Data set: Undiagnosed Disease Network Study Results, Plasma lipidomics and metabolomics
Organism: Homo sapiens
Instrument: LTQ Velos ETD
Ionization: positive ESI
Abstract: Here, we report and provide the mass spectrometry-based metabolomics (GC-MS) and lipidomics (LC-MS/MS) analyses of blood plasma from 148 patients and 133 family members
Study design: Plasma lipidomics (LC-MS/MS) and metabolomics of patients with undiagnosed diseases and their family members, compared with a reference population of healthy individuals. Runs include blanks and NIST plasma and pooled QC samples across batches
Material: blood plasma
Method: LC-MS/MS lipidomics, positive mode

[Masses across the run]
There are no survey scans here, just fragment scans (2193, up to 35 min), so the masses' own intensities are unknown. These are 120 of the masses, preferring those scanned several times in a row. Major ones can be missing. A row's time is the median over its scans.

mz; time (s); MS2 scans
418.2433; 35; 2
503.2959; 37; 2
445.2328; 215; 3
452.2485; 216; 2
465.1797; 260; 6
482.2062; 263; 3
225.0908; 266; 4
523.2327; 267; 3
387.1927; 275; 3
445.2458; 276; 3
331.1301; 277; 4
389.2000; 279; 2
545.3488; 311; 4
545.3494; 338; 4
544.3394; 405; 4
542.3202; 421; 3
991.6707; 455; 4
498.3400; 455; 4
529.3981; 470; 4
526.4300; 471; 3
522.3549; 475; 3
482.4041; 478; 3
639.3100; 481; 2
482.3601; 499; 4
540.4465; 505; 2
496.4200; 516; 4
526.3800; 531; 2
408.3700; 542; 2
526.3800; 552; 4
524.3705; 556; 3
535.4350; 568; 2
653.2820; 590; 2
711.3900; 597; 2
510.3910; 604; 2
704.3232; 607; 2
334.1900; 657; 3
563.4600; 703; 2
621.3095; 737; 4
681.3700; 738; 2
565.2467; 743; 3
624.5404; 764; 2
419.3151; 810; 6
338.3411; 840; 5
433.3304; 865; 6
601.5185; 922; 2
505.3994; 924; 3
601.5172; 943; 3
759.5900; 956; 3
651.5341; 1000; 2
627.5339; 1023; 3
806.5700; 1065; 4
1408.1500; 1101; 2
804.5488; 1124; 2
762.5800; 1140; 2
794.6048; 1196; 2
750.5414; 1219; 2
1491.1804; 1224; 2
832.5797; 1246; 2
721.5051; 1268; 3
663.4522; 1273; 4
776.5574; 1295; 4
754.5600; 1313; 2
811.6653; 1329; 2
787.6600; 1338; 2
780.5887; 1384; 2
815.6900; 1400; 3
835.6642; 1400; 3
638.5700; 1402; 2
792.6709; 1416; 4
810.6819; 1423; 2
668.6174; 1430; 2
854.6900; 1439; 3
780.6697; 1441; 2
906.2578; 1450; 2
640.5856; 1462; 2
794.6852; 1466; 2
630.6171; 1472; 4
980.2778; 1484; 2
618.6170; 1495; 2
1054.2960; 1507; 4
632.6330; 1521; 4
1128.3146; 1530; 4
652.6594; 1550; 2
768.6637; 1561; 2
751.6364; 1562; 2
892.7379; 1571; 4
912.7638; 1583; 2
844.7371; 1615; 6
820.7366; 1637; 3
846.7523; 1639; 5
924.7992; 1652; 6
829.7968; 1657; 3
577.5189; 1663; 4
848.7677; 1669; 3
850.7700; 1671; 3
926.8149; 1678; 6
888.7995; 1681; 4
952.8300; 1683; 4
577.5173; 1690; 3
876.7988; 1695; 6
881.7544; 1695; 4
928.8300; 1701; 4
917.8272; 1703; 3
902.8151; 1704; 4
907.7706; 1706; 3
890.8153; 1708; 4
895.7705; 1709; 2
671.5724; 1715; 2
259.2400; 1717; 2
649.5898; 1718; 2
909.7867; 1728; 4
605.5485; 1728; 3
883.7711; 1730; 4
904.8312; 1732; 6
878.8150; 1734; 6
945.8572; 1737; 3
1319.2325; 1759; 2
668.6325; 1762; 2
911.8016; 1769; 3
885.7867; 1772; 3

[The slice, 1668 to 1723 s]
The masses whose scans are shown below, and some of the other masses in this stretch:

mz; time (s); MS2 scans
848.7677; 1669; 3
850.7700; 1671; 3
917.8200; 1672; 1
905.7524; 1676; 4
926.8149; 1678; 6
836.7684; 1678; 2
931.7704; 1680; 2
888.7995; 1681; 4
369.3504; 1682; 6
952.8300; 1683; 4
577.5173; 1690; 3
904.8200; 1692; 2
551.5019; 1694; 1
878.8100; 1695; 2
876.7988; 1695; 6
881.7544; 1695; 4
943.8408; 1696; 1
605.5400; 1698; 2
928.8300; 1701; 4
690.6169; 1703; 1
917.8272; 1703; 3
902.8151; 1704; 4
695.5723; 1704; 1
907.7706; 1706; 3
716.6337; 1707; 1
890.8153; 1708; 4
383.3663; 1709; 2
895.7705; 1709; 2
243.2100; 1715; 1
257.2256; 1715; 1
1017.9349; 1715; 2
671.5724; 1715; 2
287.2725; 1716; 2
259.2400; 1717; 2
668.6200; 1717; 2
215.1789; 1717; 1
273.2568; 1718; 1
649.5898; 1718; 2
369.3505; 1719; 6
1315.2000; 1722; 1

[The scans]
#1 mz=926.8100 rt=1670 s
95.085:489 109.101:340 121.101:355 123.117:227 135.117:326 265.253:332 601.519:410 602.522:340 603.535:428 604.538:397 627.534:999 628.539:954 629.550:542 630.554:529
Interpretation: Fragments with one fitting formula: 135.117 C10H15+, 123.117 C9H15+, 121.101 C9H13+, 109.101 C8H13+, 95.085 C7H11+.

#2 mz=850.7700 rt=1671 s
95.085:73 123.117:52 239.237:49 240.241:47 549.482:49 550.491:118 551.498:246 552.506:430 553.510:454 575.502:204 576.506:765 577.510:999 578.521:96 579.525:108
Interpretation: Fragments with one fitting formula: 123.117 C9H15+, 95.085 C7H11+.

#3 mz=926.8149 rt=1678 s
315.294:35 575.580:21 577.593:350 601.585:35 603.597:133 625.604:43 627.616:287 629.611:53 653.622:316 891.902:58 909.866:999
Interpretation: Ion formula C59H108NO6+; adduct and structure open. A better scan would help confirm this.

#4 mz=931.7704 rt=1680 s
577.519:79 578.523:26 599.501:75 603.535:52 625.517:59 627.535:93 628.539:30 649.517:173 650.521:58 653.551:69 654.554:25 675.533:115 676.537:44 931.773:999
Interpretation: Ion C59H104NaO6+, likely [M+Na]+ of C59H104O6; structure open. Confidence 0.96. Class: Glycerolipids.
Annotated peaks:
- 577.519 C37H69O4+
- 603.535 C39H71O4+
- 627.535 C41H71O4+
- 653.551 C43H73O4+
- 675.533 C43H72NaO4+
- 931.773 C59H104NaO6+ (precursor)

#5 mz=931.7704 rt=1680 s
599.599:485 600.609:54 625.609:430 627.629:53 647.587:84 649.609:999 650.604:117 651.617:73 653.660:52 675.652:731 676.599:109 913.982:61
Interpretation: Ion formula C59H104NaO6+; adduct and structure open. A better scan would help confirm this.

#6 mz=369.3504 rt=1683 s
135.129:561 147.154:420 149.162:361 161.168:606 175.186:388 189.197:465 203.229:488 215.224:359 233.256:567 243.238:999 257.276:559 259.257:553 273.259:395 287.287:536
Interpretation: Ion formula C27H45+; adduct and structure open. A better scan would help confirm this. Much of the strong signal is not assigned to this ion.

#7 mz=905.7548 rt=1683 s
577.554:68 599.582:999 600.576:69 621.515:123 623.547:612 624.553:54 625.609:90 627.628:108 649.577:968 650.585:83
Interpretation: Ion formula C57H102NaO6+; adduct and structure open. A better scan would help confirm this.

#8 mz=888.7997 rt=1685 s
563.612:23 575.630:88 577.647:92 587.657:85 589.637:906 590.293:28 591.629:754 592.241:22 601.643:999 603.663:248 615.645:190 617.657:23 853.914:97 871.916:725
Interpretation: Best ion formula, uncertain: C56H106NO6+.

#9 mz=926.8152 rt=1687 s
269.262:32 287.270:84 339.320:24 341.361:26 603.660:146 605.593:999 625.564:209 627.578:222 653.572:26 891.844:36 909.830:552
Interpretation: Comes out with scan 4, and the two masses fit one molecule, C59H104O6, as [M+Na]+ there and [M+NH4]+ here. That would make the ion C59H108NO6+.

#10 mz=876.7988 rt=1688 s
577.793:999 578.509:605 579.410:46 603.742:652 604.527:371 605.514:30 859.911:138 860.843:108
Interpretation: Best ion formula, uncertain: C55H106NO6+.

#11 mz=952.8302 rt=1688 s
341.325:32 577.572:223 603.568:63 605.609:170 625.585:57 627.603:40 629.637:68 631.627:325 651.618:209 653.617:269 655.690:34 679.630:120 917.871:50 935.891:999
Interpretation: Best ion formula, uncertain: C61H110NO6+.

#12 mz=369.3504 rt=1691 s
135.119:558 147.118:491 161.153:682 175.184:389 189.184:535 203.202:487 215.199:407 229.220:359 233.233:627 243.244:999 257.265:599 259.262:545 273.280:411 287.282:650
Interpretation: Best ion formula, uncertain: C27H45+. A better scan would help confirm this. Much of the strong signal is not assigned to this ion.

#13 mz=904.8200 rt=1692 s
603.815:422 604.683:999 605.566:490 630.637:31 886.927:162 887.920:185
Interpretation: Best ion formula, uncertain: C57H108NO6+. The selected precursor is its M+2 isotope peak.

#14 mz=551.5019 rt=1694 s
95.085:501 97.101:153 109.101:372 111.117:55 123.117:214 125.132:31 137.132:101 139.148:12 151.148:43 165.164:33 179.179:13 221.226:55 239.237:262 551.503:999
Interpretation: Ion formula C35H67O4+; adduct and structure open. Confidence 1.00. Class: Glycerolipids.
Annotated peaks:
- 95.085 C7H11+
- 97.101 C7H13+
- 109.101 C8H13+
- 111.117 C8H15+
- 123.117 C9H15+
- 125.132 C9H17+
- 137.132 C10H17+
- 151.148 C11H19+
- 165.164 C12H21+
- 221.226 C16H29+
- 239.237 C16H31O+
- 551.503 C35H67O4+ (precursor)

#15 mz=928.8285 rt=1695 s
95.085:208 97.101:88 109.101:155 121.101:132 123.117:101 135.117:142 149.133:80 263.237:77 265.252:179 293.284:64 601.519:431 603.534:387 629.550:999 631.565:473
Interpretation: Level 3: TG 56:4 | C59H106O6 | [M+NH4]+. Only the total of carbons and double bonds is known.
Annotated peaks:
- 95.085 C7H11+
- 97.101 C7H13+
- 109.101 C8H13+
- 121.101 C9H13+
- 123.117 C9H15+
- 135.117 C10H15+
- 149.133 C11H17+
- 263.237 C18H31O+
- 265.252 C18H33O+
- 293.284 C20H37O+
- 601.519 C39H69O4+
- 603.534 C39H71O4+
- 629.550 C41H73O4+
- 631.565 C41H75O4+

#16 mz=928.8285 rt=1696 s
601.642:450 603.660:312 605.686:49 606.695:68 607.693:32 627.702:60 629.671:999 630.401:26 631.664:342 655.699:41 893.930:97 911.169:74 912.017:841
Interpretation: Ion formula C59H110NO6+; adduct and structure open. A better scan would help confirm this.

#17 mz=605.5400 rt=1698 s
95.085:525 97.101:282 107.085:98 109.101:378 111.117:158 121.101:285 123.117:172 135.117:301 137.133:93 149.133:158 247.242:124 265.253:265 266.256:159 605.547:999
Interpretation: Fragments with one fitting formula: 149.133 C11H17+, 137.133 C10H17+, 135.117 C10H15+, 123.117 C9H15+, 121.101 C9H13+, 111.117 C8H15+, 109.101 C8H13+, 107.085 C8H11+, 97.101 C7H13+, 95.085 C7H11+.

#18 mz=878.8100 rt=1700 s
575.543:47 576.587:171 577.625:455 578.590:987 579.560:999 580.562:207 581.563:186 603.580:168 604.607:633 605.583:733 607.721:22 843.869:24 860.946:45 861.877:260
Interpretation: Best ion formula, uncertain: C55H106NO6+. The selected precursor is its M+2 isotope peak.

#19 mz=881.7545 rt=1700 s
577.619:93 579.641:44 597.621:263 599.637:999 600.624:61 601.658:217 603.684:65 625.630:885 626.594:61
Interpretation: Ion formula C55H102NaO6+; adduct and structure open. A better scan would help confirm this.

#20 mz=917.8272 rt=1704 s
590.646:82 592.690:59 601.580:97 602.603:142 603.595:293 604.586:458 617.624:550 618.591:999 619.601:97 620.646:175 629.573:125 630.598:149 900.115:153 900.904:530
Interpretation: Best ion formula, uncertain: C57H109N2O6+. This ion alone may not settle the call.

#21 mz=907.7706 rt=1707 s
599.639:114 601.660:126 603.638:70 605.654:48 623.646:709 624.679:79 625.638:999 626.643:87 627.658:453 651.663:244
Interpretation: Ion formula C57H104NaO6+; adduct and structure open. A better scan would help confirm this.

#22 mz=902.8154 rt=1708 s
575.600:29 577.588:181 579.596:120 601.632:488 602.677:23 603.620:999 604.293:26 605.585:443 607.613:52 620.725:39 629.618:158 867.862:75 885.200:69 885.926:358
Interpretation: Best ion formula, uncertain: C57H108NO6+.

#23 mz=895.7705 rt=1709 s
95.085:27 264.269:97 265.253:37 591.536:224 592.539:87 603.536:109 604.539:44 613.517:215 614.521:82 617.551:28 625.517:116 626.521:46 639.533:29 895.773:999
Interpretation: Ion C56H104NaO6+, likely [M+Na]+ of C56H104O6; structure open. Confidence 0.99. Class: Glycerolipids.
Annotated peaks:
- 95.085 C7H11+
- 591.536 C38H71O4+
- 603.536 C39H71O4+
- 617.551 C40H73O4+
- 625.517 C39H70NaO4+
- 639.533 C40H72NaO4+
- 895.773 C56H104NaO6+ (precursor)

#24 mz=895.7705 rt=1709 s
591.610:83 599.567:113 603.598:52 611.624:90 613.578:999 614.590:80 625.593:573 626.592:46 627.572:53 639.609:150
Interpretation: Ion C56H104NaO6+, likely [M+Na]+ of C56H104O6; structure open. Confidence 0.92. Class: Glycerolipids. A better scan would help confirm this.
Annotated peaks:
- 613.578 C38H77O5+
- 625.593 C43H77O2+
- 627.572 C42H75O3+

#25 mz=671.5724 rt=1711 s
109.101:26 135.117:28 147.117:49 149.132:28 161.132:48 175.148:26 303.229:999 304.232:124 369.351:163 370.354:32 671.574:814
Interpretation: A weak lead: CE 18:2, C45H76O2, [M+Na]+. Confidence 0.58.
Annotated peaks:
- 147.117 C11H15+
- 161.132 C12H17+
- 303.229 C18H32NaO2+
- 369.351 C27H45+
- 671.574 C45H76NaO2+ (precursor)

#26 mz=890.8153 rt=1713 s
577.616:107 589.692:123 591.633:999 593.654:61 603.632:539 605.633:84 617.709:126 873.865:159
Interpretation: Elutes with scan 23, and together they fit one molecule, C56H104O6, as [M+Na]+ there and [M+NH4]+ here. So this ion is probably C56H108NO6+.

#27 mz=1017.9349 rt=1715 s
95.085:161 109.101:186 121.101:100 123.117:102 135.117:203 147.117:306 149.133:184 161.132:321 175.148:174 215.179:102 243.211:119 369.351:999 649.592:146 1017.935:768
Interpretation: Fragments with one fitting formula: 161.132 C12H17+, 149.133 C11H17+, 147.117 C11H15+, 135.117 C10H15+, 123.117 C9H15+, 121.101 C9H13+, 109.101 C8H13+, 95.085 C7H11+.

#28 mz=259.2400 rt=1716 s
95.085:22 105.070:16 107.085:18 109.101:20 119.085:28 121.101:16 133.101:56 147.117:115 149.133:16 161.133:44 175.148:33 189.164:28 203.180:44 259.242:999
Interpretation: Fragments with one fitting formula: 119.085 C9H11+, 109.101 C8H13+, 107.085 C8H11+, 105.070 C8H9+, 95.085 C7H11+.

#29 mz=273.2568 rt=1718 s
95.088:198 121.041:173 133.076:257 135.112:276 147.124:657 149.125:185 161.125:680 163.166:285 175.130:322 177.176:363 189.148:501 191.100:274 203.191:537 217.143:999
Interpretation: Best ion formula, uncertain: C20H33+. A better scan would help confirm this. Much of the strong signal is not assigned to this ion.

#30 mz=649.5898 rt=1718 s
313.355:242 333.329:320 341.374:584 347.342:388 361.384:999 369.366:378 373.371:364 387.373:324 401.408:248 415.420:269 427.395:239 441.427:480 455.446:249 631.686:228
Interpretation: Comes out with scan 25, and the two masses fit one molecule, C45H76O2, as [M+Na]+ there and [M+H]+ here. That would make the ion C45H77O2+.

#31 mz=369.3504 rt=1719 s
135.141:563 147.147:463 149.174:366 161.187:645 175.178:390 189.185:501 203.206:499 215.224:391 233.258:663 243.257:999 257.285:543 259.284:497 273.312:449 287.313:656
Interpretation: Ion formula C27H45+; adduct and structure open. A better scan would help confirm this. Much of the strong signal is not assigned to this ion.

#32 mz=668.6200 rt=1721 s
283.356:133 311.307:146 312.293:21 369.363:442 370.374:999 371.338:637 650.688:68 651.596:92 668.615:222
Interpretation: Best ion formula, uncertain: C41H82NO5+. A better scan would help confirm this.

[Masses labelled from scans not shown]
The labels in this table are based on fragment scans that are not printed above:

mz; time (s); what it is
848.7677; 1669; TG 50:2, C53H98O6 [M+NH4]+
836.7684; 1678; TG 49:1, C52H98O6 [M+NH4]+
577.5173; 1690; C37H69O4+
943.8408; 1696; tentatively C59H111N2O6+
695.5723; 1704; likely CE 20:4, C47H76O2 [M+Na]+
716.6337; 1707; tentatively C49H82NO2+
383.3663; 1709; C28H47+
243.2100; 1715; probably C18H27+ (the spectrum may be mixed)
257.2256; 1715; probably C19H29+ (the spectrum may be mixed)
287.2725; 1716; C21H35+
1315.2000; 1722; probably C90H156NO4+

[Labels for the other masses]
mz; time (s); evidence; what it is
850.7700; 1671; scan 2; not assigned
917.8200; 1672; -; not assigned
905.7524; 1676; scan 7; probably C57H102NaO6+
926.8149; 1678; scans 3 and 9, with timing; probably [M+NH4]+ of the molecule that gives 931.7704 (C59H104O6)
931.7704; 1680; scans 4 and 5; probably C59H104O6 [M+Na]+
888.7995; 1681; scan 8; tentatively C56H106NO6+
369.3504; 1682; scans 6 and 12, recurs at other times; probably C27H45+ (the spectrum may be mixed) (perhaps background, or a peak's tail)
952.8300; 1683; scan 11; tentatively C61H110NO6+
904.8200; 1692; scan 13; perhaps an isotope peak of C57H108NO6+
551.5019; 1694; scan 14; C35H67O4+
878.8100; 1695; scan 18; perhaps an isotope peak of C55H106NO6+
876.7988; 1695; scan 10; tentatively C55H106NO6+
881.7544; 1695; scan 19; probably C55H102NaO6+
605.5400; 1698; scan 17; not assigned
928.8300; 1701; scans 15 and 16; TG 56:4, C59H106O6 [M+NH4]+
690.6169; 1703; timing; probably [M+NH4]+ of the molecule that gives 695.5723 (likely CE 20:4)
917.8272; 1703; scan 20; tentatively C57H109N2O6+
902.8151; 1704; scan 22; tentatively C57H108NO6+
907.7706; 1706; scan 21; probably C57H104NaO6+
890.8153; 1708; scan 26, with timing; probably [M+NH4]+ of the molecule that gives 895.7705 (C56H104O6)
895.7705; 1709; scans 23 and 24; probably C56H104O6 [M+Na]+
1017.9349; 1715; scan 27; not assigned
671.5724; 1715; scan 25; tentatively CE 18:2, C45H76O2 [M+Na]+
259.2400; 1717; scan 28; not assigned
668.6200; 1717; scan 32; tentatively C41H82NO5+
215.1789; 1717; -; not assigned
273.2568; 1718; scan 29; tentatively C20H33+ (the spectrum may be mixed)
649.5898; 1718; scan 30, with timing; probably [M+H]+ of the molecule that gives 671.5724 (tentatively CE 18:2)
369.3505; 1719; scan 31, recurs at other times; probably C27H45+ (the spectrum may be mixed) (perhaps background, or a peak's tail)

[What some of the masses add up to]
- At 1680 s, 2 masses probably come from one molecule, C59H104O6: 931.7704 [M+Na]+ and 926.8149 [M+NH4]+.
- At 1704 s, 2 masses probably come from one molecule, likely CE 20:4 (C47H76O2): 695.5723 [M+Na]+ and 690.6169 [M+NH4]+.
- At 1709 s, 2 masses probably come from one molecule, C56H104O6: 895.7705 [M+Na]+ and 890.8153 [M+NH4]+.
- At 1715 s, 2 masses probably come from one molecule, tentatively CE 18:2 (C45H76O2): 671.5724 [M+Na]+ and 649.5898 [M+H]+.